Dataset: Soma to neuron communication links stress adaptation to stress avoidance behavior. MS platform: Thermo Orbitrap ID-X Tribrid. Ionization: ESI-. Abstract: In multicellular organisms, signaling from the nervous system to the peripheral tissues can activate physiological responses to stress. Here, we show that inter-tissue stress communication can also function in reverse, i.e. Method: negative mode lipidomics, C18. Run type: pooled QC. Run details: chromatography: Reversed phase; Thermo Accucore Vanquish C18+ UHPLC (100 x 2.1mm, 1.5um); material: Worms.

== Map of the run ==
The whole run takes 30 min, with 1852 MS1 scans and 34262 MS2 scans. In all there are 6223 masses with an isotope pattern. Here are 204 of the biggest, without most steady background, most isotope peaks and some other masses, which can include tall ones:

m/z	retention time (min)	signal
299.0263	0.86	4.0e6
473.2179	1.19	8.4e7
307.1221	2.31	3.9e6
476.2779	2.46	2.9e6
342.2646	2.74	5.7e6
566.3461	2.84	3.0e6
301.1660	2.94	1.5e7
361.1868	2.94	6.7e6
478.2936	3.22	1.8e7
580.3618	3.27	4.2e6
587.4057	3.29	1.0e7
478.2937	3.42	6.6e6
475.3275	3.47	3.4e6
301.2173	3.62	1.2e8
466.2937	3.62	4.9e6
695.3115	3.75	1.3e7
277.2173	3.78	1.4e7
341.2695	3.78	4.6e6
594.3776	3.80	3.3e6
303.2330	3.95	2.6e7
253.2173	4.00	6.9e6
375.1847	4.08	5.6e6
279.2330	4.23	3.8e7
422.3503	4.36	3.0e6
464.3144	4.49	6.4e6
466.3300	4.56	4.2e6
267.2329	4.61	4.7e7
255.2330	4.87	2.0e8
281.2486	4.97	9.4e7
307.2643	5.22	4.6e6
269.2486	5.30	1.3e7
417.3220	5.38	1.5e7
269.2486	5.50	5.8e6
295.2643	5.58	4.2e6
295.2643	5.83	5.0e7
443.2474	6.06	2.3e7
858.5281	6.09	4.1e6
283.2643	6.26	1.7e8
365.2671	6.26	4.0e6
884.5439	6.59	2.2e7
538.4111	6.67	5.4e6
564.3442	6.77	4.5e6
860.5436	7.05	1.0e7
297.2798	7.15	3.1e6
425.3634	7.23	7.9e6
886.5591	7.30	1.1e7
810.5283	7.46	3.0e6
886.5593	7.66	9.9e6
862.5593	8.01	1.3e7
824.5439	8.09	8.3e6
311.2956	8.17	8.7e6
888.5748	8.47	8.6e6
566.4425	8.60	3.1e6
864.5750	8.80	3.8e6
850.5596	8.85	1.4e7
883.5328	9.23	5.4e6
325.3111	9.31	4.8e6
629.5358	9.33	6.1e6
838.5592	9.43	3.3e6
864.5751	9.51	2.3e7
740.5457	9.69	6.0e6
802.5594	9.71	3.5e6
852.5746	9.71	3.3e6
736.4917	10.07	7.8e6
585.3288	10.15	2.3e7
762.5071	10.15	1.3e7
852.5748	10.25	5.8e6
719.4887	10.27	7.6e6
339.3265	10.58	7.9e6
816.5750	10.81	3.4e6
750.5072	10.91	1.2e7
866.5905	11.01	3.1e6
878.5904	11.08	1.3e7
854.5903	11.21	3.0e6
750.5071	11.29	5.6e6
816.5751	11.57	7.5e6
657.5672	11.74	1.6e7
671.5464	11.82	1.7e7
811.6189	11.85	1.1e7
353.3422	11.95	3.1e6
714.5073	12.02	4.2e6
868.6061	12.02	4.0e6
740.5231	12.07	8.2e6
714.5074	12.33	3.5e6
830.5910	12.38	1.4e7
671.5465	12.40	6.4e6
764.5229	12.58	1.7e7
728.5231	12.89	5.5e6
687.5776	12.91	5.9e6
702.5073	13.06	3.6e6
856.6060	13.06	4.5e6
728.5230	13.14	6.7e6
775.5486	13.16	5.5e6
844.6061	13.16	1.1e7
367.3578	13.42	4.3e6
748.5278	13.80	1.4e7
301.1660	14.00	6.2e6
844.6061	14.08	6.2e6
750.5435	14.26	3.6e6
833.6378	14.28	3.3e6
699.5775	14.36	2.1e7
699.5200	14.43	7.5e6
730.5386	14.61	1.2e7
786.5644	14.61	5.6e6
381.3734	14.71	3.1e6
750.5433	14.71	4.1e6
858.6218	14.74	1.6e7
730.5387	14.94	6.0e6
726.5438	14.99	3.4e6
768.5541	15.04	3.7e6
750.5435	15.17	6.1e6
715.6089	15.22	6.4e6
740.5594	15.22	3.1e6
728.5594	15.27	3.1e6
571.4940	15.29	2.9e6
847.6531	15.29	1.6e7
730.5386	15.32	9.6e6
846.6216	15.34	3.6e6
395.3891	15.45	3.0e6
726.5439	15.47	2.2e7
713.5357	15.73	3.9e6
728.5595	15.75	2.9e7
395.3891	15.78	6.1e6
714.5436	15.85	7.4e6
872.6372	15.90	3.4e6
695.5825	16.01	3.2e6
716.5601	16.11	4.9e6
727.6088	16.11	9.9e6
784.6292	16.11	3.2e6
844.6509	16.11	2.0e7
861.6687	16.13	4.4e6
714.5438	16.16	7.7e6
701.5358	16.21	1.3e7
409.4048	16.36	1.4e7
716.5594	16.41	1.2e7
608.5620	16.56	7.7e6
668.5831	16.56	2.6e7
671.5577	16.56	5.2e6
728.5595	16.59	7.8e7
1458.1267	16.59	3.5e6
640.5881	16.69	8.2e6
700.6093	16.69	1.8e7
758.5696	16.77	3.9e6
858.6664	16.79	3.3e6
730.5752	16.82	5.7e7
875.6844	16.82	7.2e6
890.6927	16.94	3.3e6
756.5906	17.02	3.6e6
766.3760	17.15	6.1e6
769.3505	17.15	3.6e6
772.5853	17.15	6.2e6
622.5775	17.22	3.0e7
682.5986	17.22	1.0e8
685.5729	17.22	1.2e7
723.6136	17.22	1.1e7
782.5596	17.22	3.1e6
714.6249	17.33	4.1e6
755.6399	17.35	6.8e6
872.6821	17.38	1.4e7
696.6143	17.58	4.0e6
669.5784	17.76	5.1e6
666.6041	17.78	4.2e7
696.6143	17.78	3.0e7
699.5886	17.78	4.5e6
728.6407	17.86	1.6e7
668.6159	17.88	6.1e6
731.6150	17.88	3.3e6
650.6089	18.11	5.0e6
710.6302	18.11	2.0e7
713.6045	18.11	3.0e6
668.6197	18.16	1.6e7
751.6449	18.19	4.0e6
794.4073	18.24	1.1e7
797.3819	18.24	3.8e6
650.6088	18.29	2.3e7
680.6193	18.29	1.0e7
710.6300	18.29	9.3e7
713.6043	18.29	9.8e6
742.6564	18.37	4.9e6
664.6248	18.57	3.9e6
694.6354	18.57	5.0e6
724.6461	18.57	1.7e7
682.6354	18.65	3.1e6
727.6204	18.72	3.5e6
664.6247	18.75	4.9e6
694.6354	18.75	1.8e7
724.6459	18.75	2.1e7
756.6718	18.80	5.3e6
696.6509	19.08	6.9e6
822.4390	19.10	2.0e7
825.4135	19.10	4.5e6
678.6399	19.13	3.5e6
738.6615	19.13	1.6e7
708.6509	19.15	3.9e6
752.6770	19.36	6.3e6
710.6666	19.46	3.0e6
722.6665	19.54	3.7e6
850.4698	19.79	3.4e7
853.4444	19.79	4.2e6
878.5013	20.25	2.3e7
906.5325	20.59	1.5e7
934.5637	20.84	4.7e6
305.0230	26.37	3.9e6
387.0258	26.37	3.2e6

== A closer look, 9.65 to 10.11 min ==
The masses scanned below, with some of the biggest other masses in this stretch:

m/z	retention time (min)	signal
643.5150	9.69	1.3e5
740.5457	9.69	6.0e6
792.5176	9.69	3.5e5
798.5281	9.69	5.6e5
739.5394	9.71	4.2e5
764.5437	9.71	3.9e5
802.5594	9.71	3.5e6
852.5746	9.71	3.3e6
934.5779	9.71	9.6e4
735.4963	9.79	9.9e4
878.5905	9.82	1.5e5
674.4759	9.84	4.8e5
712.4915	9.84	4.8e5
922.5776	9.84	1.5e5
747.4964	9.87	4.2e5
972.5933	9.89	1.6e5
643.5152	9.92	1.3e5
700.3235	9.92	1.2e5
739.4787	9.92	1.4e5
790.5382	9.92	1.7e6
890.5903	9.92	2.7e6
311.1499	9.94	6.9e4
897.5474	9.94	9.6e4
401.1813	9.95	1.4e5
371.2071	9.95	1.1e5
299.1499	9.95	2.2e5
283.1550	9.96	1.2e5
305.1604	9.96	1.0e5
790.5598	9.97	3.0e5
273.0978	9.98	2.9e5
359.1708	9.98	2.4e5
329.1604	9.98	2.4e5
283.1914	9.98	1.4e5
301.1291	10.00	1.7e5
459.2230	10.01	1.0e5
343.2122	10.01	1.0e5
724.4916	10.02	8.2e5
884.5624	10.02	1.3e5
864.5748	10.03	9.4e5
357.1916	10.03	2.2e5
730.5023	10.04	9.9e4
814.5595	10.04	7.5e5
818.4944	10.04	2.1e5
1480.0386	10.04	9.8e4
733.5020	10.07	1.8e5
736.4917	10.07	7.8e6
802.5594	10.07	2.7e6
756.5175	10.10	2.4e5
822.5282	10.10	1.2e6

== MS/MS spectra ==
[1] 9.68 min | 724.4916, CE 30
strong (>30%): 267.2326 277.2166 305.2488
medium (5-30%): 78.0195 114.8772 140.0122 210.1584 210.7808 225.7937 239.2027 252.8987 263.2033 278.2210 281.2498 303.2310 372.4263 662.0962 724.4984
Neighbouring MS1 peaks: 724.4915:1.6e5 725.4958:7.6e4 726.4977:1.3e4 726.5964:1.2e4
[M-H]- of PE 17:1_18:3, C40H72NO8P (rule-based lipid annotation).
Assigned peaks: 724.4984: precursor; 305.2488: C20H33O2-; 277.2166: C18H29O2-; 267.2326: C17H31O2-; 140.0122: C2H7NO4P-; 78.0195: CH4NO3-

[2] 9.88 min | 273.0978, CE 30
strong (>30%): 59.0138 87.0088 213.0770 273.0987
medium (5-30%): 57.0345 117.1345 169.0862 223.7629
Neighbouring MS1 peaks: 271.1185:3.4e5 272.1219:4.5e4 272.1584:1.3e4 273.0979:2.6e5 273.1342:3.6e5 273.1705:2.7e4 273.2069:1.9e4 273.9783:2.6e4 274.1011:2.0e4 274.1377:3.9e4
The ion is C12H17O7-.
Assigned peaks: 273.0987: precursor; 213.0770: C10H13O5- (loss of C2H4O2); 169.0862: C9H13O3-; 87.0088: C3H3O3-; 59.0138: C2H3O2-; 57.0345: C3H5O-

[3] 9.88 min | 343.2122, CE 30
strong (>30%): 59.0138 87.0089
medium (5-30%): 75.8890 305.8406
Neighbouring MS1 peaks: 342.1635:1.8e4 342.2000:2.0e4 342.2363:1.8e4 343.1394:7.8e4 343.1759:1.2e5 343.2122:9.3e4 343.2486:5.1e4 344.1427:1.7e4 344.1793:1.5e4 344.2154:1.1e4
The ion is C18H31O6-.
Assigned peaks: 87.0089: C3H3O3-; 59.0138: C2H3O2-

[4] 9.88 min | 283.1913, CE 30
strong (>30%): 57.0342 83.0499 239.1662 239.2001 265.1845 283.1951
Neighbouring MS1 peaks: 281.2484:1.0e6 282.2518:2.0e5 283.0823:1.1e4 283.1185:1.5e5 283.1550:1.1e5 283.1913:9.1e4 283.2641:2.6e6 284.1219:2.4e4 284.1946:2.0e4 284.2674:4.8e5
C16H27O4-; most likely C16H28O4 as [M-H]-. No structure assigned. The spectrum may be mixed.
Candidates for C16H28O4 [M-H]-, with the chance of each: Koninginin A, CCCCCCC1OC23OC1CCC2C(O)CCC3O (0.34); 10-Hexyl-11,12-dioxatricyclo[7.2.1.01,6]dodecane-2,3-diol, CCCCCCC1OC23OC1CCC2CCC(O)C3O (0.05); Koninginin C, CCCCCCC1OC23OC1CCC2CC(O)CC3O (0.04); something else (0.57)
Assigned peaks: 239.1662: C14H23O3- (loss of C2H4O); 83.0499: C5H7O-; 57.0342: C3H5O-

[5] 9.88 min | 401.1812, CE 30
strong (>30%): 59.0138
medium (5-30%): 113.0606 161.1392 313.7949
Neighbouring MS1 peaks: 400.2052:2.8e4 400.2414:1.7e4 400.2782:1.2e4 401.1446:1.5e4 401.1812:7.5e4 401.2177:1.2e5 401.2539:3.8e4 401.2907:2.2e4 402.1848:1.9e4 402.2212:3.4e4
Ion formula probably C19H29O9-. The spectrum may be mixed.
Assigned peaks: 113.0606: C6H9O2-; 59.0138: C2H3O2-

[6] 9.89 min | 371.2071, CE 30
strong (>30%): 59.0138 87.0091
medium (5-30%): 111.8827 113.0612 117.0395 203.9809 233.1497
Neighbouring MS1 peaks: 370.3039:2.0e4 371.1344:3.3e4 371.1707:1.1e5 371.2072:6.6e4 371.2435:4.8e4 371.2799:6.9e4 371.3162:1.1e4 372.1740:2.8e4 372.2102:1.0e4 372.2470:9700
The ion is C19H31O7-. This scan alone may not settle the call. The spectrum may be mixed.
Assigned peaks: 113.0612: C6H9O2-; 87.0091: C3H3O3-; 59.0138: C2H3O2-

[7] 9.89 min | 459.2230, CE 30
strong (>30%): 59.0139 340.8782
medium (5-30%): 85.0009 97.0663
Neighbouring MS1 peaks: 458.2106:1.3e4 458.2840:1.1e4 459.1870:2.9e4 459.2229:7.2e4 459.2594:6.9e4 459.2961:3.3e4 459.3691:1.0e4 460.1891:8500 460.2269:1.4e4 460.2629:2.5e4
Ion formula probably C22H35O10-. The spectrum may be mixed.
Assigned peaks: 97.0663: C6H9O-; 59.0139: C2H3O2-

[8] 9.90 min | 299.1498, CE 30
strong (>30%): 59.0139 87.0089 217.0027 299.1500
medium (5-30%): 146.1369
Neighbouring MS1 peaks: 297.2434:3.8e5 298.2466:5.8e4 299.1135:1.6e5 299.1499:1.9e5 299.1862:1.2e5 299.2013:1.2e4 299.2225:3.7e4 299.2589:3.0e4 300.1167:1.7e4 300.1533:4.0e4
Ion formula probably C15H23O6-. The spectrum may be mixed.
Assigned peaks: 299.1500: precursor; 87.0089: C3H3O3-; 59.0139: C2H3O2-

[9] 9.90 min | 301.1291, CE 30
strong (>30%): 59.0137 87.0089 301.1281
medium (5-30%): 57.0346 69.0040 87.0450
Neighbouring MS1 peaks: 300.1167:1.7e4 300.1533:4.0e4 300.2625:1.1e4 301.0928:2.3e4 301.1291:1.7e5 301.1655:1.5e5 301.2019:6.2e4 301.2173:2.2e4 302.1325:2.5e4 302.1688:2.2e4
Ion formula probably C14H21O7-. The spectrum may be mixed.
Assigned peaks: 301.1281: precursor; 87.0450: C4H7O2-; 87.0089: C3H3O3-; 59.0137: C2H3O2-; 57.0346: C3H5O-

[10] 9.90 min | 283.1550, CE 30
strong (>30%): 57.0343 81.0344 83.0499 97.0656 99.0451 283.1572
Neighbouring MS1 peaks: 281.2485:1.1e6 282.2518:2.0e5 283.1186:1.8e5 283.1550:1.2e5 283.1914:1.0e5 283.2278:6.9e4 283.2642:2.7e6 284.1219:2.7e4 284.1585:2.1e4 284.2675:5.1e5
C15H23O5-; most likely C15H24O5 as [M-H]-. No structure assigned. The spectrum may be mixed.
Assigned peaks: 283.1572: precursor; 99.0451: C5H7O2-; 97.0656: C6H9O-; 83.0499: C5H7O-; 81.0344: C5H5O-; 57.0343: C3H5O-

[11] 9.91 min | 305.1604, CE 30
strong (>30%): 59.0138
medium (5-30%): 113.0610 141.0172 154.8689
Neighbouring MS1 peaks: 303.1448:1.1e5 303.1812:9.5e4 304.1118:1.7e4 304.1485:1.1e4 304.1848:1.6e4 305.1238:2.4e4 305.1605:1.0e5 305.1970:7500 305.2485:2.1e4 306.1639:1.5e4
The ion is C14H25O7-. This scan alone may not settle the call.
Assigned peaks: 113.0610: C6H9O2-; 59.0138: C2H3O2-

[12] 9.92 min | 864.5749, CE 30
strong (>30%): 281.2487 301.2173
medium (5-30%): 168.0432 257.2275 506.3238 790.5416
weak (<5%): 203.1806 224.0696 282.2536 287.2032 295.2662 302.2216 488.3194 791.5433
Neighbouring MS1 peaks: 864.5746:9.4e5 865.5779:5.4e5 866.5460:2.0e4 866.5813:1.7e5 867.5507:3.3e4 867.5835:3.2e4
[M+CH3COO]- of PC 18:1_20:5, C46H80NO8P (rule-based lipid annotation).
Assigned peaks: 506.3238: C25H49NO7P-; 301.2173: C20H29O2-; 281.2487: C18H33O2-; 257.2275: C19H29-; 224.0696: C7H15NO5P-; 168.0432: C4H11NO4P-

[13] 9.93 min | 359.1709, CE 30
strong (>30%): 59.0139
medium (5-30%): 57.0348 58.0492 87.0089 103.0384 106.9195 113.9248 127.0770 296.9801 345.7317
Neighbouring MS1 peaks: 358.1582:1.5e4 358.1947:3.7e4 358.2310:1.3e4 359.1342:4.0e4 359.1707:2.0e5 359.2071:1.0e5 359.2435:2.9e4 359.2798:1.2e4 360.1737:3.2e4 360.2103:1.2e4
The ion is C17H27O8-.
Assigned peaks: 127.0770: C7H11O2-; 87.0089: C3H3O3-; 59.0139: C2H3O2-; 57.0348: C3H5O-

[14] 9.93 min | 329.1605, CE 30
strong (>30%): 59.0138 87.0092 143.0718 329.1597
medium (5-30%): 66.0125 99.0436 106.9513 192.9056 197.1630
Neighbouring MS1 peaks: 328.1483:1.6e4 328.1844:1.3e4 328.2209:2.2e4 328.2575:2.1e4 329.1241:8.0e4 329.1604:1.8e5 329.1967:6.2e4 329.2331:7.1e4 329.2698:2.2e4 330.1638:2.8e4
Ion formula probably C16H25O7-. This scan alone may not settle the call. The spectrum may be mixed.
Assigned peaks: 329.1597: precursor; 143.0718: C7H11O3-; 87.0092: C3H3O3-; 59.0138: C2H3O2-

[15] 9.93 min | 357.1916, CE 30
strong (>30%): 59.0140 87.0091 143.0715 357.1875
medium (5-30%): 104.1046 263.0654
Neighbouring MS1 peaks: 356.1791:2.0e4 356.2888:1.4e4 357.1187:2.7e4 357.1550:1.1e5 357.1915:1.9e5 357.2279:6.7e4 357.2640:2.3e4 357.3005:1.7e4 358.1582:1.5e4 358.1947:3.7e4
The ion is C18H29O7-.
Assigned peaks: 143.0715: C7H11O3-; 87.0091: C3H3O3-; 59.0140: C2H3O2-

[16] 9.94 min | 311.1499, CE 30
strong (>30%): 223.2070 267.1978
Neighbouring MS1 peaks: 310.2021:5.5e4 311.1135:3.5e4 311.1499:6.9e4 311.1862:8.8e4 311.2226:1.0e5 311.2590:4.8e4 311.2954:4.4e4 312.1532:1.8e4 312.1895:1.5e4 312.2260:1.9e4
Ion formula probably C16H23O6-. This ion alone may not settle the call. The spectrum may be mixed.

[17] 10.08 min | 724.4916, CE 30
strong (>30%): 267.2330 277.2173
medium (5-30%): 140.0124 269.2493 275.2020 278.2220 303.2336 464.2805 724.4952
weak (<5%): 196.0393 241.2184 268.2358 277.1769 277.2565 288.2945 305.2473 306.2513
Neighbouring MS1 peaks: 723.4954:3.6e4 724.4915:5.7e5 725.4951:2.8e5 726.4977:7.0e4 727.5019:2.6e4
The fragments point to phosphatidylethanolamine: PE 17:1_18:3, C40H72NO8P, [M-H]-.
Assigned peaks: 724.4952: precursor; 303.2336: C20H31O2-; 277.2173: C18H29O2-; 275.2020: C18H27O2-; 269.2493: C17H33O2-; 267.2330: C17H31O2-; 140.0124: C2H7NO4P-

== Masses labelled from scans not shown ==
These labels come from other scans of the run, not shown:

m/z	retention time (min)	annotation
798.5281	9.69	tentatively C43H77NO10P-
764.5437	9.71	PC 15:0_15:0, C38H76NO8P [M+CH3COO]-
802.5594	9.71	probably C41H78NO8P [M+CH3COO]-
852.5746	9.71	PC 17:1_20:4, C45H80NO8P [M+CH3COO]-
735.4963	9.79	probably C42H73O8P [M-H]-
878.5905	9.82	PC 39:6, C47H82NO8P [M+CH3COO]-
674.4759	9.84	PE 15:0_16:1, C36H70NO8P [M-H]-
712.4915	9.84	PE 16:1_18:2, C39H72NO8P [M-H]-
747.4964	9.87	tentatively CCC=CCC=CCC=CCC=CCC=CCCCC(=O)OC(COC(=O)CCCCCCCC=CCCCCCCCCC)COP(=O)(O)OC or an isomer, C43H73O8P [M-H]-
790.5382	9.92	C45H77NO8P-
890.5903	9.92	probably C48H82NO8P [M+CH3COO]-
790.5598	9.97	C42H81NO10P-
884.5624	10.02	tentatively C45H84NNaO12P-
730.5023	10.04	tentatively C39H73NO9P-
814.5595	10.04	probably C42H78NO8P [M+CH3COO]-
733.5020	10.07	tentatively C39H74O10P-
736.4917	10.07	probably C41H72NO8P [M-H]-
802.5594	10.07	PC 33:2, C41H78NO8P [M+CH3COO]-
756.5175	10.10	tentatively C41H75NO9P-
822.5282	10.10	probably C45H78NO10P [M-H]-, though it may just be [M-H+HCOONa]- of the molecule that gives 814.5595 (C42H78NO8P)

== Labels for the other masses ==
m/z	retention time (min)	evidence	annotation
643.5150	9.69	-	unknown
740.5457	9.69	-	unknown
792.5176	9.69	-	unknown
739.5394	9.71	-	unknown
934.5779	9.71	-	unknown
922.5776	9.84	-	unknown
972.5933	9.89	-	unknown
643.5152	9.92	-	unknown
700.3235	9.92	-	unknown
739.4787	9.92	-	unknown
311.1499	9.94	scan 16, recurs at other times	tentatively C16H23O6- (the spectrum may be mixed) (perhaps background, or a peak's tail)
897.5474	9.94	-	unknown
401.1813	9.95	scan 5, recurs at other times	tentatively C19H29O9- (the spectrum may be mixed) (perhaps background, or a peak's tail)
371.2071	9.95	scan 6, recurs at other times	probably C19H31O7- (the spectrum may be mixed) (perhaps background, or a peak's tail)
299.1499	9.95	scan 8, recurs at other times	tentatively C15H23O6- (the spectrum may be mixed) (perhaps background, or a peak's tail)
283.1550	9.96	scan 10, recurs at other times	probably C15H24O5 [M-H]- (the spectrum may be mixed) (perhaps background, or a peak's tail)
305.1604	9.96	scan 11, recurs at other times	probably C14H25O7- (perhaps background, or a peak's tail)
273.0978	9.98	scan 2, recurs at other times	C12H17O7- (perhaps background, or a peak's tail)
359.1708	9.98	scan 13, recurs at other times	C17H27O8- (perhaps background, or a peak's tail)
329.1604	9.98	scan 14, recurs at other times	tentatively C16H25O7- (the spectrum may be mixed) (perhaps background, or a peak's tail)
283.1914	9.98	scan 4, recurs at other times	probably C16H28O4 [M-H]- (the spectrum may be mixed) (perhaps background, or a peak's tail)
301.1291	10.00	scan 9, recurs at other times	tentatively C14H21O7- (the spectrum may be mixed) (perhaps background, or a peak's tail)
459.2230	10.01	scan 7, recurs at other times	tentatively C22H35O10- (the spectrum may be mixed) (perhaps background, or a peak's tail)
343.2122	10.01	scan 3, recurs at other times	C18H31O6- (perhaps background, or a peak's tail)
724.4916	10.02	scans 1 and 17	PE 17:1_18:3, C40H72NO8P [M-H]-
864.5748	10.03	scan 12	PC 18:1_20:5, C46H80NO8P [M+CH3COO]-
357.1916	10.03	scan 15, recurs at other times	C18H29O7- (perhaps background, or a peak's tail)
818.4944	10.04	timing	probably [M-H+CH3COONa]- of the molecule that gives 736.4917 (C41H72NO8P)
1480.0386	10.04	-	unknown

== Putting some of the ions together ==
- At 10.07 min, 2 masses probably come from one molecule, C41H72NO8P: 736.4917 [M-H]- and 818.4944 [M-H+CH3COONa]-.